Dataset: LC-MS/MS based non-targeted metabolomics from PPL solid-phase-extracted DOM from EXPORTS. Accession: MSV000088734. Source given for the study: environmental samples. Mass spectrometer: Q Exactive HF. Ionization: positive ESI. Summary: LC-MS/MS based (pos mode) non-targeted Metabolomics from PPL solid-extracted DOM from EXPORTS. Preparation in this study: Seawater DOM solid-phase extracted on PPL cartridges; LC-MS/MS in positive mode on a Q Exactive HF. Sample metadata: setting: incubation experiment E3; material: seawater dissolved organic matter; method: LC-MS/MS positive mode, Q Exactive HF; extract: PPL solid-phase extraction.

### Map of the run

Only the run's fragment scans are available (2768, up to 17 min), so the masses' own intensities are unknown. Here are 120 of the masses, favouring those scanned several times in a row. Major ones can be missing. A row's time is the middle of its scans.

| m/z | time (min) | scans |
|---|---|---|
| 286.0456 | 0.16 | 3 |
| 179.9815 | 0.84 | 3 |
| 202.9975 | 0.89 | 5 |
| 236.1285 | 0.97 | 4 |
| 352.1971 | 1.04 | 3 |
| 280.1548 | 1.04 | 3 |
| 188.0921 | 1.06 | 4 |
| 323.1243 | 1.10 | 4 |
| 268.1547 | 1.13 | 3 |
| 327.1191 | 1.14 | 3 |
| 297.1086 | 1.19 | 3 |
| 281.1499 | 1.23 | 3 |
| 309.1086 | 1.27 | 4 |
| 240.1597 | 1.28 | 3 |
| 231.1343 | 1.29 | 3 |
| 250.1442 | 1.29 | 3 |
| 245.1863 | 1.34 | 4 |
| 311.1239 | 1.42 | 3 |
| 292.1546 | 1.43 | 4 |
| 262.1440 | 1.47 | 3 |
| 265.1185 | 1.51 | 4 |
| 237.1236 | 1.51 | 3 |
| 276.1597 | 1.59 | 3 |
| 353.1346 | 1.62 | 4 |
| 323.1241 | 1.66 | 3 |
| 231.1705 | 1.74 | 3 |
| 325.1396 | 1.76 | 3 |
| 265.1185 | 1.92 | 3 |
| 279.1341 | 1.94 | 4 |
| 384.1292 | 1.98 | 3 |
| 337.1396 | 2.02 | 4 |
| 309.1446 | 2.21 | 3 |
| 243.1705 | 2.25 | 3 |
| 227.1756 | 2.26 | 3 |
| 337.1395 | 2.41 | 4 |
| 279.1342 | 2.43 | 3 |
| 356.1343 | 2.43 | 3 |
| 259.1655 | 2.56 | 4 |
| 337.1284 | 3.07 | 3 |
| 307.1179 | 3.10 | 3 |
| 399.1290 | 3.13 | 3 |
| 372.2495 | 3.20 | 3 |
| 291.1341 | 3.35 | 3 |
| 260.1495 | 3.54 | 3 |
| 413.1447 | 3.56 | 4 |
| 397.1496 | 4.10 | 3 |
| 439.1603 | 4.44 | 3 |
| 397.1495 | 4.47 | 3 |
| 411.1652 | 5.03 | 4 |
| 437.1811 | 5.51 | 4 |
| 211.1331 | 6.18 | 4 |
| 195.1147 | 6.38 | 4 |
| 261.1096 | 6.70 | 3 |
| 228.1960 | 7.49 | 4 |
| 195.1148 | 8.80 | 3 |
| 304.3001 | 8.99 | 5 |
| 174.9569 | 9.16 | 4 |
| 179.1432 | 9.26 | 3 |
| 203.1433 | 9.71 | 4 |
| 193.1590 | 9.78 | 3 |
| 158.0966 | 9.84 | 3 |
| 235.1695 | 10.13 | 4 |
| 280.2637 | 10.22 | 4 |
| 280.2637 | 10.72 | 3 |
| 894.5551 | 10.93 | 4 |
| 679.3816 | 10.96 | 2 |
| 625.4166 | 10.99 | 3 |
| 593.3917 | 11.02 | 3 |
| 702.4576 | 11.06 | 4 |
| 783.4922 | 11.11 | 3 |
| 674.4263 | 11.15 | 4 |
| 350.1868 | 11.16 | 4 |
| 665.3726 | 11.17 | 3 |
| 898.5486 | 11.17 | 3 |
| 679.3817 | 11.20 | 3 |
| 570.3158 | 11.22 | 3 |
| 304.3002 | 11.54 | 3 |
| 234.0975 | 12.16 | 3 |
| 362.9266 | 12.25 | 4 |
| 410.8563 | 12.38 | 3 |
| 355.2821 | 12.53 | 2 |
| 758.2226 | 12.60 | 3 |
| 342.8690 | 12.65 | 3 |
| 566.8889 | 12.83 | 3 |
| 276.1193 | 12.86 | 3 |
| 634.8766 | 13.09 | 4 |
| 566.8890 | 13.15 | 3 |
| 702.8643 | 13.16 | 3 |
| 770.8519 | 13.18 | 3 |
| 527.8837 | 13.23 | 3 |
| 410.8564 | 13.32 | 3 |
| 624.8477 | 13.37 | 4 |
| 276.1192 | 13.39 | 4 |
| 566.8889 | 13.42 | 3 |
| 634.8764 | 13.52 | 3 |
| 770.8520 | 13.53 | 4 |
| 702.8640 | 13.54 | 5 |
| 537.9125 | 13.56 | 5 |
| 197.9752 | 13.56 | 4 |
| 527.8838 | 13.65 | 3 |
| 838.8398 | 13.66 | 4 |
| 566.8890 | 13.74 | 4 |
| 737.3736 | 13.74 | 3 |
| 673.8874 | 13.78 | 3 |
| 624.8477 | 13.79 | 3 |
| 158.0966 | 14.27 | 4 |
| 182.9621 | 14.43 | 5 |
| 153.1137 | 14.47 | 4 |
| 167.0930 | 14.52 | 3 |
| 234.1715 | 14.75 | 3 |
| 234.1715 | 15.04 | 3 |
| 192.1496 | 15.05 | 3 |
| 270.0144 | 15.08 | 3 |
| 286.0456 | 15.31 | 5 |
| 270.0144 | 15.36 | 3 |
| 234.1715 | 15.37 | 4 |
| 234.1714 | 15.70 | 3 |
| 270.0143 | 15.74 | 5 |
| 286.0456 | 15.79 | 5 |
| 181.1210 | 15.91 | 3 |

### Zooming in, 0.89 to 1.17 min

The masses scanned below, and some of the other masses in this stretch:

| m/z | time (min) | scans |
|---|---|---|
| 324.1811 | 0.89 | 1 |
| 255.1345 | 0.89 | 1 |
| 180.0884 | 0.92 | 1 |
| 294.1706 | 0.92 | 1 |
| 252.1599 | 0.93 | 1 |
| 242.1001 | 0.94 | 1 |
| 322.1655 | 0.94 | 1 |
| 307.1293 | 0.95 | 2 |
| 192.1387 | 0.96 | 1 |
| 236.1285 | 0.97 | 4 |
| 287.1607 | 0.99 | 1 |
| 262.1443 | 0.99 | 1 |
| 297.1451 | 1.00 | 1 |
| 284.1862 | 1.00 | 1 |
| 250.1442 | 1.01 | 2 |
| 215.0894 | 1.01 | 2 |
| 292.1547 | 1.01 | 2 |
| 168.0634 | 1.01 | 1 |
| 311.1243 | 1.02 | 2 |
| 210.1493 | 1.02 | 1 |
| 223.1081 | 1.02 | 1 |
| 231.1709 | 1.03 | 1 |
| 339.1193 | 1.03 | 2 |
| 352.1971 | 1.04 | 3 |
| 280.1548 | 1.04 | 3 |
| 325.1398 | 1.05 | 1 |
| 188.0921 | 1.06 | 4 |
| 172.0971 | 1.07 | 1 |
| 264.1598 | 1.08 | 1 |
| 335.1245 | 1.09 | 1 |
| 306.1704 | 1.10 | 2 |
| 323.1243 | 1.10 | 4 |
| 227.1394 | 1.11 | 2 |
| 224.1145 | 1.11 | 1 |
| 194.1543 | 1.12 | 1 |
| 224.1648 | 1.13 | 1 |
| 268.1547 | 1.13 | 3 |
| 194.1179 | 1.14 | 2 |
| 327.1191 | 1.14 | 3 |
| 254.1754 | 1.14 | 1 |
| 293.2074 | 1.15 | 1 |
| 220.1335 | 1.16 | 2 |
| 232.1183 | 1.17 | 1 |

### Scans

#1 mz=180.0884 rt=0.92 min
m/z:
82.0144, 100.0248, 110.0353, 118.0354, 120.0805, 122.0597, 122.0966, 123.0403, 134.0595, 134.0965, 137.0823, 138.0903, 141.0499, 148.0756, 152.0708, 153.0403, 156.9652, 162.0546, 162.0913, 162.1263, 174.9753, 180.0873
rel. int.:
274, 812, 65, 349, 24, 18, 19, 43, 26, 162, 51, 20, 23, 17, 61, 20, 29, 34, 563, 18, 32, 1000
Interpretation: Tentative composition C7H10N5O+. The call may need more than this one scan.
Candidates for C7H9N5O [M+H]+, with the chance of each: 26% CN(C)c1nc2nc[nH]c2c(=O)[nH]1; 74% not listed
Peak assignments: 180.0873 C7H10N5O+ (precursor); 137.0823 C6H9N4+ (HNCO lost); 110.0353 C4H4N3O+ (C3H6N2 lost)

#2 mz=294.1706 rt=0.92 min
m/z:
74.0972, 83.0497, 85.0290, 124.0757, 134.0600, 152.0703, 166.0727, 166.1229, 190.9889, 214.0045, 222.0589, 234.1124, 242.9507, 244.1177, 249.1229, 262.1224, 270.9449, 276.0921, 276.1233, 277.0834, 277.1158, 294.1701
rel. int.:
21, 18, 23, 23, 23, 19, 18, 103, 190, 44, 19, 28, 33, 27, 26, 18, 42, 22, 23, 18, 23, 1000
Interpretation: Tentative composition C16H24NO4+. This scan alone may not settle the call.

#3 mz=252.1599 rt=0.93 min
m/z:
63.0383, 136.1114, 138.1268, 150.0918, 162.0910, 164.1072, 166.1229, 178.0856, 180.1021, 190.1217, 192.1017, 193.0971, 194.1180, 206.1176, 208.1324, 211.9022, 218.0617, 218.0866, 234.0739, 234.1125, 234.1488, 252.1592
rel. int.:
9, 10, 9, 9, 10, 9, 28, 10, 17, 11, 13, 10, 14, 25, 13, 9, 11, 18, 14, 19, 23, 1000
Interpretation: Tentative composition C14H22NO3+.

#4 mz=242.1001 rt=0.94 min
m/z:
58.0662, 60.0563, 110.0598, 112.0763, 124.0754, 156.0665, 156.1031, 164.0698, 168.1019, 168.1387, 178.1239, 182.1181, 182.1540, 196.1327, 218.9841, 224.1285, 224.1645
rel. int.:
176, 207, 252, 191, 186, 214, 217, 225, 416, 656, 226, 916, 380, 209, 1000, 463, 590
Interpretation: The ion is C9H17NNaO5+. This ion alone may not settle the call.

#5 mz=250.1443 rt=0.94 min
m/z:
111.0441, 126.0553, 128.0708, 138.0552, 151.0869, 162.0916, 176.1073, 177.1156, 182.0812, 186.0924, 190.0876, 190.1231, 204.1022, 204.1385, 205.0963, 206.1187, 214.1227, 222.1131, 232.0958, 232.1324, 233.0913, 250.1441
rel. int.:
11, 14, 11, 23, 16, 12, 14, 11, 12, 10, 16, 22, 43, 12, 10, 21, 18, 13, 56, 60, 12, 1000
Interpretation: The ion is C14H20NO3+.
Peak assignments: 250.1441 C14H20NO3+ (precursor); 222.1131 C12H16NO3+ (C2H4 lost); 214.1227 C14H16NO+ (2 H2O lost); 206.1187 C12H16NO2+ (C2H4O lost); 204.1385 C13H18NO+ (CH2O2 lost); 204.1022 C12H14NO2+ (C2H6O lost); 190.1231 C12H16NO+ (C2H4O2 lost); 190.0876 C11H12NO2+ (C3H8O lost); 186.0924 C12H12NO+; 182.0812 C9H12NO3+ (C5H8 lost); 177.1156 C11H15NO+•; 176.1073 C11H14NO+ (C3H6O2 lost); 162.0916 C10H12NO+ (C4H8O2 lost); 138.0552 C7H8NO2+; 128.0708 C6H10NO2+; 126.0553 C6H8NO2+; 111.0441 C6H7O2+

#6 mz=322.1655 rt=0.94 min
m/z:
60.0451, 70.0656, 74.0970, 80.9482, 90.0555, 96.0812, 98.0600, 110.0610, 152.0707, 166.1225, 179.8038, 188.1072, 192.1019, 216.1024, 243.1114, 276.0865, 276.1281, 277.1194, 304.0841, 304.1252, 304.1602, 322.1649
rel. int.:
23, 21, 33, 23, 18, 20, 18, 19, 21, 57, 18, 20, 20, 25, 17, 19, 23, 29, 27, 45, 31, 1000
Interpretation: Tentative composition C17H24NO5+. This scan alone may not settle the call.
Peak assignments: 322.1649 C17H24NO5+ (precursor); 243.1114 C11H17NO5+•; 216.1024 C13H14NO2+; 192.1019 C11H14NO2+; 188.1072 C12H14NO+; 166.1225 C10H16NO+; 152.0707 C8H10NO2+; 110.0610 C6H8NO+; 98.0600 C5H8NO+; 96.0812 C6H10N+; 90.0555 C3H8NO2+; 74.0970 C4H12N+; 70.0656 C4H8N+; 60.0451 C2H6NO+

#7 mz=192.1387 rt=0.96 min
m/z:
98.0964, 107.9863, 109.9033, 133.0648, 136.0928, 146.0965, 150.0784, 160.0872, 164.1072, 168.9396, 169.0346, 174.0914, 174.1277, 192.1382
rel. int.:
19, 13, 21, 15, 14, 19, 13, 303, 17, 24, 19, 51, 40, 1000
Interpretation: Tentative composition C12H18NO+.

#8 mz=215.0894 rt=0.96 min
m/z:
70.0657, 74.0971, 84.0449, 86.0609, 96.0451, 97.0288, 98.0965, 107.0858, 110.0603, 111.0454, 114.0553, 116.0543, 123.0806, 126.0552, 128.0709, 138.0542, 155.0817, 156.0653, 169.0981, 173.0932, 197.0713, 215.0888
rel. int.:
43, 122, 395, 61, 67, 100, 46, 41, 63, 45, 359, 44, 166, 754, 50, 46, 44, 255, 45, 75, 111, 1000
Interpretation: Low-mass fragments fit 169.0981 C8H13N2O2+, 155.0817 C7H11N2O2+, 110.0603 C6H8NO+, 96.0451 C5H6NO+, 84.0449 C4H6NO+, 70.0657 C4H8N+. Commonly read as 84.0449 (glutamate or glutamine fragment), though other structures fit.

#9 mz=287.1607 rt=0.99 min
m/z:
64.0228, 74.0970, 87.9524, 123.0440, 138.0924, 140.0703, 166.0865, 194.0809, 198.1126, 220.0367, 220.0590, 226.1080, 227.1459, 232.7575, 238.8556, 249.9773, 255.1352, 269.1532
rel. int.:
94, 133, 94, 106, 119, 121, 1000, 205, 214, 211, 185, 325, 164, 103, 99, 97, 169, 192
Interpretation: Tentative composition C13H23N2O5+.
Peak assignments: 255.1352 C12H19N2O4+ (CH4O lost); 226.1080 C11H16NO4+ (C2H7NO lost); 198.1126 C10H16NO3+ (C3H7NO2 lost); 194.0809 C10H12NO3+; 166.0865 C9H12NO2+; 140.0703 C7H10NO2+; 138.0924 C8H12NO+; 123.0440 C7H7O2+; 74.0970 C4H12N+

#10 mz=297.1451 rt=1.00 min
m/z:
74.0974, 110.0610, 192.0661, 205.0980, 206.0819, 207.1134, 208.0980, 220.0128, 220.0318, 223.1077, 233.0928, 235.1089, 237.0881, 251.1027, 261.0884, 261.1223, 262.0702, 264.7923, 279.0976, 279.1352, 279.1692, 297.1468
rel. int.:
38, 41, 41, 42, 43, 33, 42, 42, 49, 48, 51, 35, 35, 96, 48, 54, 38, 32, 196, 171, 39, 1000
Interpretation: Likely formula C14H20N2O5 ([M+H]+, ion C14H21N2O5+). This scan alone may not settle the call.
Peak assignments: 297.1468 C14H21N2O5+ (precursor); 279.1352 C14H19N2O4+ (H2O lost); 251.1027 C12H15N2O4+ (C2H6O lost); 237.0881 C11H13N2O4+ (C3H8O lost); 235.1089 C12H15N2O3+ (C2H6O2 lost); 233.0928 C12H13N2O3+; 223.1077 C11H15N2O3+ (C3H6O2 lost); 208.0980 C11H14NO3+ (C3H7NO2 lost); 207.1134 C11H15N2O2+ (C3H6O3 lost); 206.0819 C11H12NO3+ (C3H9NO2 lost); 205.0980 C11H13N2O2+ (C3H8O3 lost); 192.0661 C10H10NO3+; 110.0610 C6H8NO+; 74.0974 C4H12N+

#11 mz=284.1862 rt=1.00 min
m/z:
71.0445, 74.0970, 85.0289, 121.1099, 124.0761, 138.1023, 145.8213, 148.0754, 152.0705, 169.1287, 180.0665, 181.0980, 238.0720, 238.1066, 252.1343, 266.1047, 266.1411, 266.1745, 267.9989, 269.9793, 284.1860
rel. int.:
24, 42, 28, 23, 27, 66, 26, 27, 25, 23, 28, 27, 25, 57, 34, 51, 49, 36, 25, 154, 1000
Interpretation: Tentative composition C15H26NO4+. This scan alone may not settle the call.

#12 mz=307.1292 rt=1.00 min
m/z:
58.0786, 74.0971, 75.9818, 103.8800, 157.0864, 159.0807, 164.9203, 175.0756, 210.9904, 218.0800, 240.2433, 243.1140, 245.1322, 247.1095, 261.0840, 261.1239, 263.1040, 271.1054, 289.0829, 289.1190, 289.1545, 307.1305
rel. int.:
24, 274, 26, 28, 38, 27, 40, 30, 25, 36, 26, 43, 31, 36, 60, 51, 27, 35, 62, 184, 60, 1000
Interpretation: Tentative composition C15H19N2O5+. This scan alone may not settle the call.
Peak assignments: 307.1305 C15H19N2O5+ (precursor); 289.1190 C15H17N2O4+ (H2O lost); 263.1040 C13H15N2O4+ (C2H4O lost); 261.1239 C14H17N2O3+ (CH2O2 lost); 247.1095 C13H15N2O3+ (C2H4O2 lost); 243.1140 C14H15N2O2+ (CH2O2 + H2O lost); 175.0756 C11H11O2+; 159.0807 C11H11O+; 157.0864 C8H13O3+; 74.0971 C4H12N+

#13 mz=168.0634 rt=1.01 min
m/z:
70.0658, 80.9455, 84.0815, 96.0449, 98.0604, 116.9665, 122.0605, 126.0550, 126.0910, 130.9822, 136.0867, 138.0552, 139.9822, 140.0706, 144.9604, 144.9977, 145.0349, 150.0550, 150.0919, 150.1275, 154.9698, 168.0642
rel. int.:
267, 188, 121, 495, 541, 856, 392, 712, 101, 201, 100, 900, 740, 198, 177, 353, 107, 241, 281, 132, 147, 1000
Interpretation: Low-mass fragments fit 126.0550 C6H8NO2+, 98.0604 C5H8NO+, 96.0449 C5H6NO+, 84.0815 C5H10N+, 70.0658 C4H8N+. Commonly read as 70.0658 (proline immonium), though other structures fit.

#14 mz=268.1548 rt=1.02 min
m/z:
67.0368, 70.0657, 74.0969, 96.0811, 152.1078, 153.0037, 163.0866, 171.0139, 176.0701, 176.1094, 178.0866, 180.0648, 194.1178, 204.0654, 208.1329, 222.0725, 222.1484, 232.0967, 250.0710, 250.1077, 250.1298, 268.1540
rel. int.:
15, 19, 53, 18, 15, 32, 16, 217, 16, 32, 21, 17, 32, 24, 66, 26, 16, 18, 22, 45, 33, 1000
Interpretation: Tentative composition C14H22NO4+. This scan alone may not settle the call.

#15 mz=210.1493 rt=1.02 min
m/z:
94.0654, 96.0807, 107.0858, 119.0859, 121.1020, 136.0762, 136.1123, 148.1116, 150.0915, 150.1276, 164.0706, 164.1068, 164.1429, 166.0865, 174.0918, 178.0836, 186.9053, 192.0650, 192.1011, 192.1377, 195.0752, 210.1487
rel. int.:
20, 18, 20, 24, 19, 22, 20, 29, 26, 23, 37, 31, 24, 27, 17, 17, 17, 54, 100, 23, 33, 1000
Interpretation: Likely formula C12H19NO2 ([M+H]+, ion C12H20NO2+).

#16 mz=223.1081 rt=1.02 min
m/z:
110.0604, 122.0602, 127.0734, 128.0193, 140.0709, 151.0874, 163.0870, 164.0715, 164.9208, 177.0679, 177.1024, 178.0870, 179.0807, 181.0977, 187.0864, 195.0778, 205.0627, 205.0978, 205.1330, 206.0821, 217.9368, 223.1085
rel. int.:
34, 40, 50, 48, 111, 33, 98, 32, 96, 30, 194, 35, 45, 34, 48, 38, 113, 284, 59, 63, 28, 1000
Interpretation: Tentative composition C11H15N2O3+.
Peak assignments: 223.1085 C11H15N2O3+ (precursor); 206.0821 C11H12NO3+ (NH3 lost); 205.0978 C11H13N2O2+ (H2O lost); 195.0778 C9H11N2O3+ (C2H4 lost); 187.0864 C11H11N2O+ (2 H2O lost); 181.0977 C9H13N2O2+ (C2H2O lost); 178.0870 C10H12NO2+ (CH3NO lost); 177.1024 C10H13N2O+ (CH2O2 lost); 164.0715 C9H10NO2+ (C2H5NO lost); 163.0870 C9H11N2O+ (C2H4O2 lost); 151.0874 C8H11N2O+ (C3H4O2 lost); 140.0709 C7H10NO2+ (C4H5NO lost); 122.0602 C7H8NO+; 110.0604 C6H8NO+

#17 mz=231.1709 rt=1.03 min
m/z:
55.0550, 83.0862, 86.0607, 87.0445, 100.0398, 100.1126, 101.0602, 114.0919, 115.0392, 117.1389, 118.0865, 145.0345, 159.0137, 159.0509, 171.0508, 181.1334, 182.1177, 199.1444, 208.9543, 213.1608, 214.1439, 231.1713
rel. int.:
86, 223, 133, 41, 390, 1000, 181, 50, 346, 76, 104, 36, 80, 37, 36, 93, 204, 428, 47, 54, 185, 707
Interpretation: Tentatively methyl 4-(6-aminohexylamino)-4-oxobutanoate, COC(=O)CCC(=O)NCCCCCCN (C11H22N2O3, [M+H]+).
Candidates for C11H22N2O3 [M+H]+, with the chance of each: 57% methyl 4-(6-aminohexylamino)-4-oxobutanoate, COC(=O)CCC(=O)NCCCCCCN; 6% 5-(6-aminohexylamino)-5-oxopentanoic acid, NCCCCCCNC(=O)CCCC(=O)O; 37% not listed
Peak assignments: 231.1713 C11H23N2O3+ (precursor); 214.1439 C11H20NO3+ (NH3 lost); 213.1608 C11H21N2O2+ (H2O lost); 199.1444 C10H19N2O2+ (CH4O lost); 182.1177 C10H16NO2+; 181.1334 C10H17N2O+; 118.0865 C5H12NO2+; 117.1389 C6H17N2+; 115.0392 C5H7O3+; 114.0919 C6H12NO+; 101.0602 C5H9O2+; 100.1126 C6H14N+; 100.0398 C4H6NO2+; 87.0445 C4H7O2+; 86.0607 C4H8NO+; 83.0862 C6H11+; 55.0550 C4H7+

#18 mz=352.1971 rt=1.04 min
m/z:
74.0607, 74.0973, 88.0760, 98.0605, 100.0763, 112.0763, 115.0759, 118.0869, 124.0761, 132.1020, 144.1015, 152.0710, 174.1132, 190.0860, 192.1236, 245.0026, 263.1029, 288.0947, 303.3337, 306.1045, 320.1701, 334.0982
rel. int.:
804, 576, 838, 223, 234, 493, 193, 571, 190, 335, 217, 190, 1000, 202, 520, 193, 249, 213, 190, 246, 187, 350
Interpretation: Tentative composition C15H30NO8+. This scan alone may not settle the call.
Candidates for C15H29NO8 [M+H]+, with the chance of each: 18% COC1COC(OC2C(C)OC(O)C(O)C2N(C)C)C(OC)C1O; 82% not listed
Peak assignments: 192.1236 C8H18NO4+; 190.0860 C11H12NO2+; 174.1132 C8H16NO3+; 152.0710 C8H10NO2+; 144.1015 C7H14NO2+; 132.1020 C6H14NO2+; 124.0761 C7H10NO+; 118.0869 C5H12NO2+; 115.0759 C6H11O2+; 112.0763 C6H10NO+; 100.0763 C5H10NO+; 98.0605 C5H8NO+; 88.0760 C4H10NO+; 74.0973 C4H12N+; 74.0607 C3H8NO+

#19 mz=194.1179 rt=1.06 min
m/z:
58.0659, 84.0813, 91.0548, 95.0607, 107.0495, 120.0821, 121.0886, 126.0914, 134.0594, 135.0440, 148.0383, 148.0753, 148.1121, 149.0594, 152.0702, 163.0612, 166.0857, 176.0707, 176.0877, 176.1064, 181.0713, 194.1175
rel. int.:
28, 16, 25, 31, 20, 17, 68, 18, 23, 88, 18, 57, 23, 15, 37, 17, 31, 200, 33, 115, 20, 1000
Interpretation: The ion is C11H16NO2+. This scan alone may not settle the call.

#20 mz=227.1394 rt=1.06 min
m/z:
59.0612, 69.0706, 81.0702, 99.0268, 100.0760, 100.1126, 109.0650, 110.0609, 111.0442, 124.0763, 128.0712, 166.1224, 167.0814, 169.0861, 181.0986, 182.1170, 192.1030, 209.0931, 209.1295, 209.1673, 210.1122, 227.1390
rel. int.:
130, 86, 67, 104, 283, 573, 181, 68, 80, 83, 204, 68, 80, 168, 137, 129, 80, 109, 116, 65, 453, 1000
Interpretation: Likely formula C11H18N2O3 ([M+H]+, ion C11H19N2O3+).
Peak assignments: 227.1390 C11H19N2O3+ (precursor); 210.1122 C11H16NO3+ (NH3 lost); 209.1295 C11H17N2O2+ (H2O lost); 192.1030 C11H14NO2+ (H2O + NH3 lost); 181.0986 C9H13N2O2+ (C2H6O lost); 169.0861 C9H13O3+ (C2H6N2 lost); 167.0814 C8H11N2O2+ (C3H8O lost); 166.1224 C10H16NO+ (CH3NO2 lost); 128.0712 C6H10NO2+ (C5H9NO lost); 124.0763 C7H10NO+; 111.0442 C6H7O2+; 110.0609 C6H8NO+; 109.0650 C7H9O+; 100.1126 C6H14N+; 100.0760 C5H10NO+; 81.0702 C6H9+; 69.0706 C5H9+; 59.0612 C2H7N2+

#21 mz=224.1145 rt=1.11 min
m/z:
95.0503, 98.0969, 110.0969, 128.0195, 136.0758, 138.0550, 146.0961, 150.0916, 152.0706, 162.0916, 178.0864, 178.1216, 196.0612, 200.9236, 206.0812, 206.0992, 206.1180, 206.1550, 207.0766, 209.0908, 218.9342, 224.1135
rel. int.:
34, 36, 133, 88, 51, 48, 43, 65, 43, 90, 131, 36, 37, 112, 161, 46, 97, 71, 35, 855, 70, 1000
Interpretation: Likely formula C9H13N5O2 ([M+H]+, ion C9H14N5O2+).
Candidates for C9H13N5O2 [M+H]+, with the chance of each: 12% 8-(dimethylamino)-3,7-dimethylpurine-2,6-dione, CN(C)c1nc2c(c(=O)[nH]c(=O)n2C)n1C; 7% 8-(dimethylamino)-1,3-dimethyl-7H-purine-2,6-dione, CN(C)c1nc2c([nH]1)c(=O)n(C)c(=O)n2C; 3% CN(C)c1nc2[nH]c(=O)n(C)c(=O)c2n1C (in silico); 78% not listed
Peak assignments: 224.1135 C9H14N5O2+ (precursor); 209.0908 C8H11N5O2+•; 206.0812 C9H10N4O2+•; 178.0864 C8H10N4O+•; 138.0550 C7H8NO2+ (C2H6N4 lost); 110.0969 C7H12N+; 98.0969 C6H12N+; 95.0503 C6H7O+

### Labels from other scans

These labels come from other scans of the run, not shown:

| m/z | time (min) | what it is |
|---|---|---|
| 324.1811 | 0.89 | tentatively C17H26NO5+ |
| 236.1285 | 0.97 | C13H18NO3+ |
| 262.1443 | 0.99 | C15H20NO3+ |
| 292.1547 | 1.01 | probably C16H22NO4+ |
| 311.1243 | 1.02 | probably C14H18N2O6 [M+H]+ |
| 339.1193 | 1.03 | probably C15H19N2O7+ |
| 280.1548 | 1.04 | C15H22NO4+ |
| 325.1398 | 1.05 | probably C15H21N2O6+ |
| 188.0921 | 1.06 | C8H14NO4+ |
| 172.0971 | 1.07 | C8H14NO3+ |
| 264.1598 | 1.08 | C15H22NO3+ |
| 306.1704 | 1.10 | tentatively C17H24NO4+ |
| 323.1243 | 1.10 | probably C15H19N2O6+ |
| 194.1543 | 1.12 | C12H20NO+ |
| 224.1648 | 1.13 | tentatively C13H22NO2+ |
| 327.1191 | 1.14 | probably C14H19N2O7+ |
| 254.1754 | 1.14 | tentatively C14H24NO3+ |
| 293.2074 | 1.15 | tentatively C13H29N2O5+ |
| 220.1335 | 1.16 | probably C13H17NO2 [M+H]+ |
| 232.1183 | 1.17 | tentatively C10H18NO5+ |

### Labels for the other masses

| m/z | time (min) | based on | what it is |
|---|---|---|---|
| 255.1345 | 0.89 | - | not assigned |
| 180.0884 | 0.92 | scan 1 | tentatively C7H10N5O+ |
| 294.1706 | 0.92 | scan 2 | tentatively C16H24NO4+ |
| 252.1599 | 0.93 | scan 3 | tentatively C14H22NO3+ |
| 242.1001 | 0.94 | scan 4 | probably C9H17NNaO5+ |
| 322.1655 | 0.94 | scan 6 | tentatively C17H24NO5+ |
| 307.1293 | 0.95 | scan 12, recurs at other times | tentatively C15H19N2O5+ (perhaps background, or a peak's tail) |
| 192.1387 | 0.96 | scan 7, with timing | probably [M+H-H2O]+ of the molecule that gives 210.1493 (C12H19NO2) |
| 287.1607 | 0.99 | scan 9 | tentatively C13H23N2O5+ |
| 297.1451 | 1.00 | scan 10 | probably C14H20N2O5 [M+H]+ |
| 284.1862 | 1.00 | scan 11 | tentatively C15H26NO4+ |
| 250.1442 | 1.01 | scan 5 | C14H20NO3+ |
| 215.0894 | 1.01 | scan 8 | not assigned |
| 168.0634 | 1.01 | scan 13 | not assigned |
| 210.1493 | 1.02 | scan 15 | probably C12H19NO2 [M+H]+ |
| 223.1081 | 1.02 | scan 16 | tentatively C11H15N2O3+ |
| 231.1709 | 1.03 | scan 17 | tentatively methyl 4-(6-aminohexylamino)-4-oxobutanoate, C11H22N2O3 [M+H]+, usually a lab contaminant |
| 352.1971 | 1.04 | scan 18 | tentatively C15H30NO8+ |
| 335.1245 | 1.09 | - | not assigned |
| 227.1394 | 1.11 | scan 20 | probably C11H18N2O3 [M+H]+ |
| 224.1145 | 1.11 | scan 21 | probably C9H13N5O2 [M+H]+ |
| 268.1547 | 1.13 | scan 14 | tentatively C14H22NO4+ |
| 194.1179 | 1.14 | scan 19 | probably C11H16NO2+ |

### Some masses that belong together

- At 1.02 min, 2 masses probably come from one molecule, C12H19NO2: 210.1493 [M+H]+ and 192.1387 [M+H-H2O]+.